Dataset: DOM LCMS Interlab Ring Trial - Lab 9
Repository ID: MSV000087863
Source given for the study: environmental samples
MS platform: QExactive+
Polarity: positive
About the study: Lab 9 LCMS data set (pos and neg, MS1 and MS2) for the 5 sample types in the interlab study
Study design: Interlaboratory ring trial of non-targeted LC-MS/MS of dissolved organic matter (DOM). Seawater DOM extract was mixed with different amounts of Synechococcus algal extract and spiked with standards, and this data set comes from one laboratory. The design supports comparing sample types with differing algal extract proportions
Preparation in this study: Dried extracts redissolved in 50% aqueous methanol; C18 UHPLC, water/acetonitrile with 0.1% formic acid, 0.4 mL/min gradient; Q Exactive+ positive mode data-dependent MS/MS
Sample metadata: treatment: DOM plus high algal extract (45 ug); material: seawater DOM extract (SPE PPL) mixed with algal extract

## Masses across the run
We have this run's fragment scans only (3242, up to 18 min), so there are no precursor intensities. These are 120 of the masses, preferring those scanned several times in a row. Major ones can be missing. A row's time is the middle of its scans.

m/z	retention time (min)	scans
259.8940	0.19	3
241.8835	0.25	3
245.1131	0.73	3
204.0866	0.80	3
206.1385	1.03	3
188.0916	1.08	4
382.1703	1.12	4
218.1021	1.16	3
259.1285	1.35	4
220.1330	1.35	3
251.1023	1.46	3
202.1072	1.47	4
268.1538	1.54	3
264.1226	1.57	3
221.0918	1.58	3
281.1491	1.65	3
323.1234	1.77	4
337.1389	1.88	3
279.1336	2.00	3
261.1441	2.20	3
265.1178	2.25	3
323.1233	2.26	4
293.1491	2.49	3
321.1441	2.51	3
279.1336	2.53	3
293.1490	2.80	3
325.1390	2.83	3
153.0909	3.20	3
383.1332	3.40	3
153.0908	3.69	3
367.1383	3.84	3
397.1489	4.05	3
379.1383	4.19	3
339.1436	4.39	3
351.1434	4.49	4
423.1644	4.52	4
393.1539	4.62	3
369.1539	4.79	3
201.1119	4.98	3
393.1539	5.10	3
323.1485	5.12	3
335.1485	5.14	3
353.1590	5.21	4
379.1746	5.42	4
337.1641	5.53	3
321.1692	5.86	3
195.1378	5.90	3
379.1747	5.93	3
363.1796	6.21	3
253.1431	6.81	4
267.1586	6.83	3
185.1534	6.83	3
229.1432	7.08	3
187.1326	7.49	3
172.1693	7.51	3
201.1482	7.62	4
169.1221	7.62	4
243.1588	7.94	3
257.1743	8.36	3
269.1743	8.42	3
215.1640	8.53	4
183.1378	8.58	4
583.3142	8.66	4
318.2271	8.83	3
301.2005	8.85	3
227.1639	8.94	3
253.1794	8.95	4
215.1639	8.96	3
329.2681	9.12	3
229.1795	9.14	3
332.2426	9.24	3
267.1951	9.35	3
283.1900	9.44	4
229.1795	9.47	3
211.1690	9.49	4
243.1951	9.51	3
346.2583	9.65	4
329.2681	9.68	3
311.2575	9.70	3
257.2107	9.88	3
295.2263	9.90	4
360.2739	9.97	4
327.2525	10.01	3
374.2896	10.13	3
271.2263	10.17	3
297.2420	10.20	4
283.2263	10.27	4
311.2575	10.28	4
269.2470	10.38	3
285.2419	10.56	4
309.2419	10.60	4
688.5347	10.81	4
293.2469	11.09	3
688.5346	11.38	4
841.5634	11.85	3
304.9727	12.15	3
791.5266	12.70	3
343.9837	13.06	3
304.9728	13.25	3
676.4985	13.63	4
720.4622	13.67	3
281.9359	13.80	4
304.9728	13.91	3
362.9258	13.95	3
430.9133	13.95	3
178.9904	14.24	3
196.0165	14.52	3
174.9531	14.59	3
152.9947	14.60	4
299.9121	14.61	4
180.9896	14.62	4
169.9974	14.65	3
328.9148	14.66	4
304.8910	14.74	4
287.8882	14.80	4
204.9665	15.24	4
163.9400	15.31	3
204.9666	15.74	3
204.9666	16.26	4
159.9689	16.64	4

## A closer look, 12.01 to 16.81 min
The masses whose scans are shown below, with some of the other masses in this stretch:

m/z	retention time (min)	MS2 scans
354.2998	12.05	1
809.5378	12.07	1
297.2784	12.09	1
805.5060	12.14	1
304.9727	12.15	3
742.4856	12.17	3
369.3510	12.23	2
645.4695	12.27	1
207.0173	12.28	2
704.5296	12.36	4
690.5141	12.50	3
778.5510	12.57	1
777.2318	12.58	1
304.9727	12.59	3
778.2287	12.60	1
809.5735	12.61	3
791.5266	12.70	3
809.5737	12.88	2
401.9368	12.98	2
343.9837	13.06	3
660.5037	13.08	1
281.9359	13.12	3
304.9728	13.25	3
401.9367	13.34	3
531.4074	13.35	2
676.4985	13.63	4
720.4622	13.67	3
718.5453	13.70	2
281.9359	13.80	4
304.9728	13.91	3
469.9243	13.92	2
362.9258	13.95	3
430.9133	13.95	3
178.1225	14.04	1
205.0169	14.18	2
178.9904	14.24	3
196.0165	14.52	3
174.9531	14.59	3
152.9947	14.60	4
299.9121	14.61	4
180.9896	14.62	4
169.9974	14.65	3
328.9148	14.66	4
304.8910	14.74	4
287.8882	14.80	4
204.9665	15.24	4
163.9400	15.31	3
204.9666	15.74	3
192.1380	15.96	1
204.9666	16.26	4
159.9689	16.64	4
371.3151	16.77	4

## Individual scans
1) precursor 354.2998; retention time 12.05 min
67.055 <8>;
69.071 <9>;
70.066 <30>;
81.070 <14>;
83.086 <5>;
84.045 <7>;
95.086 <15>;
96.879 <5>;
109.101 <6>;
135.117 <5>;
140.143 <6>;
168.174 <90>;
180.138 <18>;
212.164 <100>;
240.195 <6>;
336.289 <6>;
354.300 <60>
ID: The ion is C21H40NO3+. (p = 0.99).
Annotated peaks: 67.055 C5H7+ | 69.071 C5H9+ | 70.066 C4H8N+ | 81.070 C6H9+ | 83.086 C6H11+ | 84.045 C4H6NO+ | 95.086 C7H11+ | 109.101 C8H13+ | 135.117 C10H15+ | 140.143 C9H18N+ | 168.174 C11H22N+ | 180.138 C11H18NO+ | 212.164 C12H22NO2+ | 240.195 C14H26NO2+ | 354.300 C21H40NO3+ precursor

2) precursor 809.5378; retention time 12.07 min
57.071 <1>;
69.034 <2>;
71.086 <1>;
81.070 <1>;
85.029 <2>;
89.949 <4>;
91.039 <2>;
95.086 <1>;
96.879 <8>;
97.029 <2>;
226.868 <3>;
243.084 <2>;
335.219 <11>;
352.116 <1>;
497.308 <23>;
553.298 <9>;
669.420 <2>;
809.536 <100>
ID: By mass alone: 97.029 C5H5O2+, 95.086 C7H11+, 91.039 C3H7O3+, 85.029 C4H5O2+, 81.070 C6H9+, 71.086 C5H11+, 69.034 C4H5O+.

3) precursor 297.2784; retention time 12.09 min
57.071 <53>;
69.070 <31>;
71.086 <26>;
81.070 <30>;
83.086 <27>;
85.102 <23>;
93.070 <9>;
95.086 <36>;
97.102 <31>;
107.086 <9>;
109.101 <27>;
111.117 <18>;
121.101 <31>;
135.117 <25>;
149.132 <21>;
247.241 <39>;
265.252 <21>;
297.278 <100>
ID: Tentatively the lipid FA 18:1 methyl ester (C19H36O2, [M+H]+). (p = 0.63).
Annotated peaks: 57.071 C4H9+ | 69.070 C5H9+ | 71.086 C5H11+ | 81.070 C6H9+ | 83.086 C6H11+ | 85.102 C6H13+ | 93.070 C7H9+ | 95.086 C7H11+ | 97.102 C7H13+ | 107.086 C8H11+ | 109.101 C8H13+ | 111.117 C8H15+ | 121.101 C9H13+ | 135.117 C10H15+ | 149.132 C11H17+ | 297.278 C19H37O2+ precursor

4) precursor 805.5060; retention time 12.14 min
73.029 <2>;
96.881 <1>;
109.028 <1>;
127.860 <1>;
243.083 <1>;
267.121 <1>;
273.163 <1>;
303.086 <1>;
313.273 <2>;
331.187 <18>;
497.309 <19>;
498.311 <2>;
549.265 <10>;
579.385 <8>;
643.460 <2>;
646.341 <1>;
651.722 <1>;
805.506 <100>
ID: Ion C43H74NaO12+, likely [M+Na]+ of C43H74O12; structure open.

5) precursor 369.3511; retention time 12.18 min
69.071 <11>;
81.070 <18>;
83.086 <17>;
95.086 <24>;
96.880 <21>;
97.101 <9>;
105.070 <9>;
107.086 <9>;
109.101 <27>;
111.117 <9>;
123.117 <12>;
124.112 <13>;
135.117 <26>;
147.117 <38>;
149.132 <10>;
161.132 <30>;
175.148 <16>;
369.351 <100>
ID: The ion is C27H45+. (p = 1.00).
Structure candidates, most likely first: Cholestan-3-One, CC(C)CCCC(C)C1CCC2C3CCC4CC(=O)CCC4(C)C3CCC12C as [M+H-H2O]+, p=18% | 5-beta-cholestan-3-beta,6-beta-diol, CC(C)CCCC(C)C1CCC2C3CC(O)C4CC(O)CCC4(C)C3CCC12C as [M+H-2H2O]+, p=7% | 5beta-cholestane-3alpha,7alpha-diol, CC(C)CCCC(C)C1CCC2C3C(O)CC4CC(O)CCC4(C)C3CCC12C as [M+H-2H2O]+, p=6% | 5alpha-Hydroxycholesterol, CC(C)CCCC(C)C1CCC2C3CCC4(O)CC(O)CCC4(C)C3CCC12C as [M+H-2H2O]+, p=6% | CC(C)CCCC(C)C1CCC2C3CCC4CC(O)CC(O)C4(C)C3CCC12C as [M+H-2H2O]+, p=5% | something else, p=58%
Annotated peaks: 69.071 C5H9+ | 81.070 C6H9+ | 83.086 C6H11+ | 95.086 C7H11+ | 97.101 C7H13+ | 105.070 C8H9+ | 107.086 C8H11+ | 109.101 C8H13+ | 111.117 C8H15+ | 123.117 C9H15+ | 135.117 C10H15+ | 147.117 C11H15+ | 149.132 C11H17+ | 161.132 C12H17+ | 175.148 C13H19+ | 369.351 C27H45+ precursor

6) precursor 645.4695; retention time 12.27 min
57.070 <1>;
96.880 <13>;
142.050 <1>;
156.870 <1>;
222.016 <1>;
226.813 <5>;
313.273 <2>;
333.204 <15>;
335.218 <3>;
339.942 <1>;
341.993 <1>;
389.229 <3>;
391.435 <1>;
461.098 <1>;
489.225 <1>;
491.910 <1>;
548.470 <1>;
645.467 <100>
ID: By mass alone: 142.050 C6H8NO3+, 57.070 C4H9+.

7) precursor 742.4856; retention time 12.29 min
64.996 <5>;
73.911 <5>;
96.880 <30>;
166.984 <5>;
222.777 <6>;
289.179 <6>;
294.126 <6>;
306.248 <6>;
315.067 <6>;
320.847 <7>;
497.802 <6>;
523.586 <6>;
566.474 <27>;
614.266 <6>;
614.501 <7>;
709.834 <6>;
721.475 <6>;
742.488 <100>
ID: The ion is C38H73KNO10+. Another ion of the same compound would help confirm this.

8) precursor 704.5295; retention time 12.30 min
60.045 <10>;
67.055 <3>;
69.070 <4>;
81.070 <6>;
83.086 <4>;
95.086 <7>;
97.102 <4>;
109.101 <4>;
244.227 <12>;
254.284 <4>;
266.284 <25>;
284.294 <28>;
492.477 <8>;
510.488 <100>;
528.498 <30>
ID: The ion is C38H74NO10+.

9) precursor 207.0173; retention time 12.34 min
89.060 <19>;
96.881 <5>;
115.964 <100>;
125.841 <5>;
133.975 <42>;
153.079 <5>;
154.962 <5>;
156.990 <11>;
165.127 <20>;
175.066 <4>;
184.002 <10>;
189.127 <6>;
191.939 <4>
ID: Likely inorganic or metal-containing ion. (p = 0.80)

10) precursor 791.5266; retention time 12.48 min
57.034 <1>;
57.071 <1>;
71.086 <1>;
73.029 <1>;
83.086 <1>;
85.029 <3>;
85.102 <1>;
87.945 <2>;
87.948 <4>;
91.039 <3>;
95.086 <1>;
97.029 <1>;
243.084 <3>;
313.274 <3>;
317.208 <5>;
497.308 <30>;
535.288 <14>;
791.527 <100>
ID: Tentative composition C43H76NaO11+.

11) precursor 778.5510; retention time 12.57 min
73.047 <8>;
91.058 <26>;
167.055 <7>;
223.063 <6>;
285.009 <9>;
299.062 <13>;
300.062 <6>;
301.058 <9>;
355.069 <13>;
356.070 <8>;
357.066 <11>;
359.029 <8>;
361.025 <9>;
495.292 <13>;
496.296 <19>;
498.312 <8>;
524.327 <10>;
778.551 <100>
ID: Unassigned.

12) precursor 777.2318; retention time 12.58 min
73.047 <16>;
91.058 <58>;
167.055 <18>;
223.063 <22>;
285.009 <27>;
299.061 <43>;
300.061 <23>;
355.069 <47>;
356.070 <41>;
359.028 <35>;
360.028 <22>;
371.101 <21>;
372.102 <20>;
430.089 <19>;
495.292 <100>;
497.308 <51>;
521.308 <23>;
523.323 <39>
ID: Likely siloxane background ion. This scan alone may not settle the call. (p = 0.93)

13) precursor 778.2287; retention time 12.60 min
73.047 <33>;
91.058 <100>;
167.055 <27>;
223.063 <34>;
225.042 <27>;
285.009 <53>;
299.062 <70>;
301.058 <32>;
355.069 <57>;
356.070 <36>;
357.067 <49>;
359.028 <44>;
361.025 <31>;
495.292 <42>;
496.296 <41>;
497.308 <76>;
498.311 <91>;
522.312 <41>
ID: Unassigned.

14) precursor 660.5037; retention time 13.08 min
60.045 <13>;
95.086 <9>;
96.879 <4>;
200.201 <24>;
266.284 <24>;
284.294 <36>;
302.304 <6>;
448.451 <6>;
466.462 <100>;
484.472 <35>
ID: Ion C36H70NO9+, likely [M+H]+ of C36H69NO9; structure open. (p = 0.99). Likely class: Sphingolipids.
Structure candidates for C36H69NO9 [M+H]+, most likely first: CCCCCCCCCCCCCCCC(O)C(COC1OC(C(=O)O)C(O)C(O)C1O)NC(=O)CCCCCCCCCCC (in silico), p=20% | something else, p=80%
Annotated peaks: 60.045 C2H6NO+ | 95.086 C7H11+ | 200.201 C12H26NO+ | 448.451 C30H58NO+ | 466.462 C30H60NO2+ | 484.472 C30H62NO3+

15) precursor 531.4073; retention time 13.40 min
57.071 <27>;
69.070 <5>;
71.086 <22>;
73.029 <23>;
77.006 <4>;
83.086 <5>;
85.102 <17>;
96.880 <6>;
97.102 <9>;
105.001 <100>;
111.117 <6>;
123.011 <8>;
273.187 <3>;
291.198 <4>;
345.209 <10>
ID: C30H58O5S, [M+H]+: CCCCCCCCCCCCOC(=O)CCSCCC(=O)OCCCCCCC(O)CCCCC or an isomer (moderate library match). Branching and double-bond position are not determined by this spectrum.
Annotated peaks: 71.086 C5H11+ | 73.029 C3H5O2+ | 77.006 C2H5OS+ | 83.086 C6H11+ | 85.102 C6H13+ | 97.102 C7H13+ | 105.001 C3H5O2S+ | 111.117 C8H15+ | 123.011 C3H7O3S+

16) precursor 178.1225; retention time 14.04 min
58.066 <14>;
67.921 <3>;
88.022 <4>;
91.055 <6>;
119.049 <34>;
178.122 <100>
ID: The ion is C11H16NO+. (p = 1.00).
Structure candidates for C11H16NO [M]+, most likely first: (3-formylphenyl)methyl-trimethylazanium, C[N+](C)(C)Cc1cccc(C=O)c1, p=34% | (2-formylphenyl)methyl-trimethylazanium, C[N+](C)(C)Cc1ccccc1C=O, p=27% | trimethyl(phenacyl)azanium, C[N+](C)(C)CC(=O)c1ccccc1, p=16% | (4-formylphenyl)methyl-trimethylazanium, C[N+](C)(C)Cc1ccc(C=O)cc1, p=4% | something else, p=19%
Annotated peaks: 58.066 C3H8N+ | 91.055 C7H7+ (C4H9NO lost) | 119.049 C8H7O+ (C3H9N lost) | 178.122 C11H16NO+ precursor

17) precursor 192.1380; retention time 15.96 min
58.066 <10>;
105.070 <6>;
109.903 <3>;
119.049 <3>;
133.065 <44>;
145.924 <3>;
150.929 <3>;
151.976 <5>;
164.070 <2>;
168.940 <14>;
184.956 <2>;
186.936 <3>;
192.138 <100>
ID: The ion is C12H18NO+. (p = 0.99).
Structure candidates for C12H18NO [M]+, most likely first: trimethyl-[2-(4-methylphenyl)-2-oxoethyl]azanium, Cc1ccc(C(=O)C[N+](C)(C)C)cc1, p=36% | (4-acetylphenyl)methyl-trimethylazanium, CC(=O)c1ccc(C[N+](C)(C)C)cc1, p=7% | something else, p=57%
Annotated peaks: 58.066 C3H8N+ | 105.070 C8H9+ (C4H9NO lost) | 119.049 C8H7O+ (C4H11N lost) | 133.065 C9H9O+ (C3H9N lost) | 192.138 C12H18NO+ precursor

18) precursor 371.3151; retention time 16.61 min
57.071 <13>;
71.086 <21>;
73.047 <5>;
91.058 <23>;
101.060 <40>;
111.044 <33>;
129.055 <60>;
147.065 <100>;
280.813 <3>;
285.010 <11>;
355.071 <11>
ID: C22H42O4, [M+H]+: Di(2-ethylhexyl) adipate or an isomer (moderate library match). CCCCC(CC)COC(=O)CCCCC(=O)OCC(CC)CCCC.
Annotated peaks: 57.071 C4H9+ | 71.086 C5H11+ | 101.060 C5H9O2+ | 111.044 C6H7O2+ | 129.055 C6H9O3+ | 147.065 C6H11O4+

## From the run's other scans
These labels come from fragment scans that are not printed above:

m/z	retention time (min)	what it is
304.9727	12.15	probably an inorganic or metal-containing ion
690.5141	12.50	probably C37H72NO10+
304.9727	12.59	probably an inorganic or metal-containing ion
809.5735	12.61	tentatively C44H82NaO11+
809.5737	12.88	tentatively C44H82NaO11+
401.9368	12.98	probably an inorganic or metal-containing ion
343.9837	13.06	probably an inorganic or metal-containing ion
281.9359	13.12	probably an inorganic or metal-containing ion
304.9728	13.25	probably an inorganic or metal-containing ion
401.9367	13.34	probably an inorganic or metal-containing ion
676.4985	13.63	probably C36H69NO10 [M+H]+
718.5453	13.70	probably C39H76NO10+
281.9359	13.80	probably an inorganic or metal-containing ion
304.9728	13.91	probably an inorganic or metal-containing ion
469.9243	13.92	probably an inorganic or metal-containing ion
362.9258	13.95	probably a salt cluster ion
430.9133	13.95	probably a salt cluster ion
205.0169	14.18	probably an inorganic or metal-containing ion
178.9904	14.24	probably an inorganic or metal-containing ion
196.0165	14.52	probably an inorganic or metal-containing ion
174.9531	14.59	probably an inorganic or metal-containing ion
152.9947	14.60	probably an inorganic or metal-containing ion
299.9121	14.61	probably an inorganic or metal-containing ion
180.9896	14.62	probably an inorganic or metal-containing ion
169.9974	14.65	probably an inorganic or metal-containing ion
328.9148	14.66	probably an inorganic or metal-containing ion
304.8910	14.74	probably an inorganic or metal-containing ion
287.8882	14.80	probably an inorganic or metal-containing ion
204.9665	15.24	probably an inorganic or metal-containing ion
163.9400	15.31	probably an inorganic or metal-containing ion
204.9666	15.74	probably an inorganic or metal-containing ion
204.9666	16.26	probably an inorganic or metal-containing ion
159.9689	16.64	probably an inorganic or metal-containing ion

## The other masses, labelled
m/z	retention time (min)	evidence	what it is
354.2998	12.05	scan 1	C21H40NO3+
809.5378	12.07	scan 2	unknown
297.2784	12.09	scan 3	tentatively FA 18:1 methyl ester, C19H36O2 [M+H]+
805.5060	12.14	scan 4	probably C43H74O12 [M+Na]+
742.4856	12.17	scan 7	probably C38H73KNO10+
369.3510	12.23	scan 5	C27H45+
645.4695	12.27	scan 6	unknown
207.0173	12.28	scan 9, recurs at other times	probably an inorganic or metal-containing ion (perhaps background, or a peak's tail)
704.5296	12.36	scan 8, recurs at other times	probably C38H74NO10+ (perhaps background, or a peak's tail)
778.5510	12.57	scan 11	unknown
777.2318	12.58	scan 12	probably a siloxane background ion
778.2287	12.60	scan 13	unknown
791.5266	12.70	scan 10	tentatively C43H76NaO11+
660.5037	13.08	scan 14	probably C36H69NO9 [M+H]+
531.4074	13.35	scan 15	tentatively CCCCCCCCCCCCOC(=O)CCSCCC(=O)OCCCCCCC(O)CCCCC or an isomer, C30H58O5S [M+H]+, usually a lab contaminant
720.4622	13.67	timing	probably [M+2Na-H]+ of the molecule that gives 676.4985 (C36H69NO10)
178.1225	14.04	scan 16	C11H16NO+
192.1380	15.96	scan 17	C12H18NO+
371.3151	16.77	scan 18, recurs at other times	tentatively Di(2-ethylhexyl) adipate or an isomer, C22H42O4 [M+H]+, usually a lab contaminant (perhaps background, or a peak's tail)

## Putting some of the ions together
- At 13.63 min, 2 masses probably come from one molecule, C36H69NO10: 676.4985 [M+H]+ and 720.4622 [M+2Na-H]+.